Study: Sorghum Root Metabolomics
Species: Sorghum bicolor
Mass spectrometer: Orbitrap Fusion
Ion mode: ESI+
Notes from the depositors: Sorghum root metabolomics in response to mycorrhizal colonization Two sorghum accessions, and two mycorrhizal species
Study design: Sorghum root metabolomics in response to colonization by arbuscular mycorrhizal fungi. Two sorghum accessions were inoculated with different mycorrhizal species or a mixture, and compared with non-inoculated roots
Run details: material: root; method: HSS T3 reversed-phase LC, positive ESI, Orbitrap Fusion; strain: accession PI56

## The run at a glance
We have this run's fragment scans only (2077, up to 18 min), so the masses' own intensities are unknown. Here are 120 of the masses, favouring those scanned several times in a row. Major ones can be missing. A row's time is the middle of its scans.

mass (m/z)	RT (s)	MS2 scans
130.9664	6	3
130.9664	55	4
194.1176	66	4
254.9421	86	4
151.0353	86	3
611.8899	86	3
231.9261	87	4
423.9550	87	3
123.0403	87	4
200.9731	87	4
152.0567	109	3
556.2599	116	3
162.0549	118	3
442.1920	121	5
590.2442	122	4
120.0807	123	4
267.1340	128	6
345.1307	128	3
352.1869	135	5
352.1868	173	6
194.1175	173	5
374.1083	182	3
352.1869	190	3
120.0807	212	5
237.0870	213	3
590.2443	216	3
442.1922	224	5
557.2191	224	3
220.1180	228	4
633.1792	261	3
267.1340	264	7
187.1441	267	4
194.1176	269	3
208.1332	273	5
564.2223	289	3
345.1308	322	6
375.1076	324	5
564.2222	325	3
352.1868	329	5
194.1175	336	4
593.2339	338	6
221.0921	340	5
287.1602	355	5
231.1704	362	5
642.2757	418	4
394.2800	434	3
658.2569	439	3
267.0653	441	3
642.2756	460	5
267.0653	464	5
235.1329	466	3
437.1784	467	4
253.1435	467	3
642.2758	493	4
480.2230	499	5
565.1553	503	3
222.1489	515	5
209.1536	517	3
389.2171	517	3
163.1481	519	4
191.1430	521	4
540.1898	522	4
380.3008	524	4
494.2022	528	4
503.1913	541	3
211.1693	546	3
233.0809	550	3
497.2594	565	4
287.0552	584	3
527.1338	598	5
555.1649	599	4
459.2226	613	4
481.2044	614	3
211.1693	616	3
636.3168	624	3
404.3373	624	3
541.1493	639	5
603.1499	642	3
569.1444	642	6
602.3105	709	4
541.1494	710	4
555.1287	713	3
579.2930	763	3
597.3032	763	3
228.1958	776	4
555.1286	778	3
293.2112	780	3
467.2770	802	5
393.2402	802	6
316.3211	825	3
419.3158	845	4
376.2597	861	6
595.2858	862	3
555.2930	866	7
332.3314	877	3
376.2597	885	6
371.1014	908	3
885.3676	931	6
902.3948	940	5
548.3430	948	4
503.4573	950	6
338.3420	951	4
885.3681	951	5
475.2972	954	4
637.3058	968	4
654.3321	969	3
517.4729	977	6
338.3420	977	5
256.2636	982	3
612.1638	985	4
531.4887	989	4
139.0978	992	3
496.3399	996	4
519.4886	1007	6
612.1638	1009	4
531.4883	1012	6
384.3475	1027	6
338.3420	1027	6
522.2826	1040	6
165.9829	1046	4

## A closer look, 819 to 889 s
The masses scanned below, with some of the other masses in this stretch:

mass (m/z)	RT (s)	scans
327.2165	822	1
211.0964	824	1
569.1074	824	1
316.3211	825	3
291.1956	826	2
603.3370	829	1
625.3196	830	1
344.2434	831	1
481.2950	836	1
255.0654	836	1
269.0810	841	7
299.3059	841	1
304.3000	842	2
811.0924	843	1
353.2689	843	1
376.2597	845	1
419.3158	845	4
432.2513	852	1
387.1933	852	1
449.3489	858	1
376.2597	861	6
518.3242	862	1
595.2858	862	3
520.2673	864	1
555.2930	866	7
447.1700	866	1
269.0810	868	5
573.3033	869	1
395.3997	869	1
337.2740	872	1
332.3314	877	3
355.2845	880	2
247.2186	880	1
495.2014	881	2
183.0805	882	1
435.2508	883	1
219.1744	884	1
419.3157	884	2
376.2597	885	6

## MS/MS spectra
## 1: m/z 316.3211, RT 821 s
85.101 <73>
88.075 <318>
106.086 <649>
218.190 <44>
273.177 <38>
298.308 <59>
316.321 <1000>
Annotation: The ion is C19H42NO2+.
Peaks: m/z 316.321 precursor | m/z 298.308 C19H40NO+ (loss of H2O) | m/z 85.101 C6H13+

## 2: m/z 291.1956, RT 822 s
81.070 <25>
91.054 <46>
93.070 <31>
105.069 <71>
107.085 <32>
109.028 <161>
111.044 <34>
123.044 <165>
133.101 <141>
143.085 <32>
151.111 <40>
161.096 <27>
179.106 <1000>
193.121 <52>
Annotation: The ion is C18H27O3+.
Peaks: m/z 193.121 C12H17O2+ (loss of C6H10O) | m/z 179.106 C11H15O2+ | m/z 151.111 C10H15O+ | m/z 133.101 C10H13+ | m/z 123.044 C7H7O2+ | m/z 109.028 C6H5O2+ | m/z 105.069 C8H9+ | m/z 91.054 C7H7+

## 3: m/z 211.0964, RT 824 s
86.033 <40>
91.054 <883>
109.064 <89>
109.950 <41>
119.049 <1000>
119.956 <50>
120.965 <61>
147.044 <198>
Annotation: C11H15O4+; most likely C11H14O4 as [M+H]+. No structure assigned.
Peaks: m/z 147.044 C9H7O2+ | m/z 119.049 C8H7O+ (loss of C3H8O3) | m/z 109.064 C7H9O+ | m/z 91.054 C7H7+
Structure candidates for C11H14O4 [M+H]+, most likely first: 0.09 methyl 3-(5-methoxy-4-oxocyclohex-2-en-1-yl)prop-2-enoate, COC(=O)C=CC1C=CC(=O)C(OC)C1 | 0.04 COC(=O)C=CC1CC1C=CC(=O)OC | 0.87 not listed

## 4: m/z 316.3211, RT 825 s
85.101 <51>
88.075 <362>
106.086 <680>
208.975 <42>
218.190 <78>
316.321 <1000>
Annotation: The ion is C19H42NO2+.
Peaks: m/z 316.321 precursor | m/z 85.101 C6H13+

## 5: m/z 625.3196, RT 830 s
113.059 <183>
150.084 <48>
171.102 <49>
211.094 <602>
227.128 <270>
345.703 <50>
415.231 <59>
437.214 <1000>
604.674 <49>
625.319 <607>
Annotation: Ion formula probably C30H50NaO12+.
Peaks: m/z 625.319 precursor | m/z 437.214 C23H33O8+ | m/z 415.231 C21H35O8+ | m/z 227.128 C12H19O4+ | m/z 211.094 C9H16NaO4+ | m/z 113.059 C6H9O2+

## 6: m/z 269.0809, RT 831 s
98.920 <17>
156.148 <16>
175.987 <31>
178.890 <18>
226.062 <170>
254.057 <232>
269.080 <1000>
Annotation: C16H13O4+; most likely C16H12O4 as [M+H]+. No structure assigned. Class: Flavonoids.
Peaks: m/z 269.080 precursor | m/z 254.057 C15H10O4+• | m/z 226.062 C14H10O3+•
Structure candidates for C16H12O4 [M+H]+, most likely first: 0.18 Tectochrysin, COc1cc(O)c2c(=O)cc(-c3ccccc3)oc2c1 | 0.03 Trigraecum, COc1cc2c(=O)cc(-c3ccccc3)oc2cc1O | 0.79 not listed

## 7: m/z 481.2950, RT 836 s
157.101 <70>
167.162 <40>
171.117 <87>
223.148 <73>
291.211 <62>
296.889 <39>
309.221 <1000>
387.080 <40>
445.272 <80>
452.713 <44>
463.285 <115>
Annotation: Ion formula probably C30H41O5+.

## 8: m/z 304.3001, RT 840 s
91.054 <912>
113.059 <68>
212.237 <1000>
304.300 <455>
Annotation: [M]+ of C21H38N: Benzododecinium, CCCCCCCCCCCC[N+](C)(C)Cc1ccccc1, or an isomer much like it. Class: Benzene and substituted derivatives.
Peaks: m/z 304.300 precursor | m/z 212.237 C14H30N+ (loss of C7H8) | m/z 91.054 C7H7+

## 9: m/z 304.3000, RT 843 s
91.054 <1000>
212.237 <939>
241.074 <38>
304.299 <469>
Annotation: The ion is C21H38N+. Class: Benzene and substituted derivatives.
Peaks: m/z 304.299 precursor | m/z 212.237 C14H30N+ (loss of C7H8) | m/z 91.054 C7H7+

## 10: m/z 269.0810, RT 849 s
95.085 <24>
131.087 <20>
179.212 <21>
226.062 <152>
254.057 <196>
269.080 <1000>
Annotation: C16H13O4+; most likely C16H12O4 as [M+H]+. No structure assigned. Class: Flavonoids.
Peaks: m/z 269.080 precursor | m/z 254.057 C15H10O4+• | m/z 226.062 C14H10O3+•
Structure candidates for C16H12O4 [M+H]+, most likely first: 0.11 Tectochrysin, COc1cc(O)c2c(=O)cc(-c3ccccc3)oc2c1 | 0.03 Trigraecum, COc1cc2c(=O)cc(-c3ccccc3)oc2cc1O | 0.86 not listed

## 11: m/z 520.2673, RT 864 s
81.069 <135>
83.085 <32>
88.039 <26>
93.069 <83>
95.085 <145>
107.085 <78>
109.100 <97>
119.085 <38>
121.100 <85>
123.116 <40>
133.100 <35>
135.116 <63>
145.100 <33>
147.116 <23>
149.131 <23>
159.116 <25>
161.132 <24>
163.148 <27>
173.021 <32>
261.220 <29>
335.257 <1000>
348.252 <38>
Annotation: The ion is C24H43NO9P+.
Peaks: m/z 335.257 C21H35O3+ | m/z 135.116 C10H15+ | m/z 121.100 C9H13+ | m/z 109.100 C8H13+ | m/z 107.085 C8H11+ | m/z 95.085 C7H11+ | m/z 93.069 C7H9+ | m/z 81.069 C6H9+

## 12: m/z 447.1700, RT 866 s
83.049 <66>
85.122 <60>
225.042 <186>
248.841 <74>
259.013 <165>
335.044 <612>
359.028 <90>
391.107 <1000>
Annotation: By mass alone: 83.049 C5H7O+. Ranked ion formulas (unconfirmed): C29H23N2O3+, score 0.10.

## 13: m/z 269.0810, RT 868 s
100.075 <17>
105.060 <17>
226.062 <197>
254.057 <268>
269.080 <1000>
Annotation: C16H13O4+; most likely C16H12O4 as [M+H]+. No structure assigned.
Peaks: m/z 269.080 precursor | m/z 254.057 C15H10O4+• | m/z 226.062 C14H10O3+•
Structure candidates for C16H12O4 [M+H]+, most likely first: 0.20 Tectochrysin, COc1cc(O)c2c(=O)cc(-c3ccccc3)oc2c1 | 0.04 Trigraecum, COc1cc2c(=O)cc(-c3ccccc3)oc2cc1O | 0.76 not listed

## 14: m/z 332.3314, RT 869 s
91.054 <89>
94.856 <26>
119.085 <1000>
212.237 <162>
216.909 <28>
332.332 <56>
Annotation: The ion is C23H42N+. Class: Benzene and substituted derivatives.
Peaks: m/z 332.332 precursor | m/z 212.237 C14H30N+ | m/z 119.085 C9H11+ | m/z 91.054 C7H7+

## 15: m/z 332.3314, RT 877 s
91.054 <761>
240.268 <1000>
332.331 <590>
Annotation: [M]+ of C23H42N: Benzyl-dimethyl-tetradecylammonium, CCCCCCCCCCCCCC[N+](C)(C)Cc1ccccc1, or an isomer much like it. Class: Benzene and substituted derivatives.
Peaks: m/z 332.331 precursor | m/z 240.268 C16H34N+ (loss of C7H8) | m/z 91.054 C7H7+

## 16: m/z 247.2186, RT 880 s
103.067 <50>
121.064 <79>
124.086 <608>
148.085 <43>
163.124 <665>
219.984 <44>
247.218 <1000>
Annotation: Ion formula probably C14H32OP+.

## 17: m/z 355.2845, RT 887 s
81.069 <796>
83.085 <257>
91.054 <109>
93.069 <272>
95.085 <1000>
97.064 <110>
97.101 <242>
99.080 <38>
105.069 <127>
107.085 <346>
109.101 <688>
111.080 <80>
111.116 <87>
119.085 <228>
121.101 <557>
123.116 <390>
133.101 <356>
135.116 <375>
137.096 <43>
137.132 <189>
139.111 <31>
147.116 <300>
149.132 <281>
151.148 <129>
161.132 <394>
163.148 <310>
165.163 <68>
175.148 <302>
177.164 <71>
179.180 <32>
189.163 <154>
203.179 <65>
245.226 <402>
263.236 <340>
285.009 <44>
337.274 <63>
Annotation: C21H39O4+; most likely C21H38O4 as [M+H]+. No structure assigned.
Peaks: m/z 263.236 C18H31O+ (loss of C3H8O3) | m/z 245.226 C18H29+ | m/z 189.163 C14H21+ | m/z 177.164 C13H21+ | m/z 175.148 C13H19+ | m/z 165.163 C12H21+ | m/z 163.148 C12H19+ | m/z 161.132 C12H17+ | m/z 151.148 C11H19+ | m/z 149.132 C11H17+ | m/z 147.116 C11H15+ | m/z 137.132 C10H17+ | m/z 137.096 C9H13O+ | m/z 135.116 C10H15+ | m/z 133.101 C10H13+ | m/z 123.116 C9H15+ | m/z 121.101 C9H13+ | m/z 119.085 C9H11+ | m/z 111.116 C8H15+ | m/z 111.080 C7H11O+ | m/z 109.101 C8H13+ | m/z 107.085 C8H11+ | m/z 105.069 C8H9+ | m/z 97.101 C7H13+ | m/z 97.064 C6H9O+ | m/z 95.085 C7H11+ | m/z 93.069 C7H9+ | m/z 91.054 C7H7+ | m/z 83.085 C6H11+ | m/z 81.069 C6H9+

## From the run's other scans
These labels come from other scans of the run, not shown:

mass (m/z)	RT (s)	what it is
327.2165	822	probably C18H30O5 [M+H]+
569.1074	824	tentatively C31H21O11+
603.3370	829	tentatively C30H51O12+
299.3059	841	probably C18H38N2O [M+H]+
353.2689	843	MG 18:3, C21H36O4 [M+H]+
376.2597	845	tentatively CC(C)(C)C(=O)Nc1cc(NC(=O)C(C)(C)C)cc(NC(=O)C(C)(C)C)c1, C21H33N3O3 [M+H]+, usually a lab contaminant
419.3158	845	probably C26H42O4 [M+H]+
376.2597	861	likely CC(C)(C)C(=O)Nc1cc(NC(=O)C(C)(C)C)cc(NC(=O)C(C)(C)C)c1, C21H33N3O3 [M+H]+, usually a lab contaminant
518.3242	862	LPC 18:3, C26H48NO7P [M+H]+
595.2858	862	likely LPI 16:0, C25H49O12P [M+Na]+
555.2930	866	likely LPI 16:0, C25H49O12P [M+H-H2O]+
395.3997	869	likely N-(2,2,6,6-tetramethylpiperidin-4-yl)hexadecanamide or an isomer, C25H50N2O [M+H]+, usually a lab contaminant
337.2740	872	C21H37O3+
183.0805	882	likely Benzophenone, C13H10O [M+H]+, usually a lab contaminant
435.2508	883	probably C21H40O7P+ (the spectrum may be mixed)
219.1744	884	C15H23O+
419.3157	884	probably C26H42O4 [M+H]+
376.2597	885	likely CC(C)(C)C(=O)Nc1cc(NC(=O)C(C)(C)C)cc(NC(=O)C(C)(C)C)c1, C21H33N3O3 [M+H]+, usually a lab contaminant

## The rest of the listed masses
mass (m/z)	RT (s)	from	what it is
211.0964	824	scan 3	probably C11H14O4 [M+H]+
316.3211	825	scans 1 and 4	C19H42NO2+
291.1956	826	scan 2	C18H27O3+
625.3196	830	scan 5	tentatively C30H50NaO12+
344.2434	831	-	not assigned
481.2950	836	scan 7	tentatively C30H41O5+
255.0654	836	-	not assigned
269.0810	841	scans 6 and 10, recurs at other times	probably C16H12O4 [M+H]+ (perhaps background, or a peak's tail)
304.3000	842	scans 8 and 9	Benzododecinium or an isomer, C21H38N [M]+, usually a lab contaminant
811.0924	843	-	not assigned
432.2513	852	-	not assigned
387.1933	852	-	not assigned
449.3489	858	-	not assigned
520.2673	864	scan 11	C24H43NO9P+
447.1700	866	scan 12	not assigned
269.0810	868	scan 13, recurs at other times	probably C16H12O4 [M+H]+ (perhaps background, or a peak's tail)
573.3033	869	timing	probably [M+H]+ of the molecule that gives 555.2930 (likely LPI 16:0)
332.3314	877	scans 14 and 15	Benzyl-dimethyl-tetradecylammonium or an isomer, C23H42N [M]+, usually a lab contaminant
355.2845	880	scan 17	probably C21H38O4 [M+H]+
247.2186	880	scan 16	tentatively C14H32OP+
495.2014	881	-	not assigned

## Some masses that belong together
- At 866 s, 2 masses probably come from one molecule, likely LPI 16:0 (C25H49O12P): 555.2930 [M+H-H2O]+ and 573.3033 [M+H]+.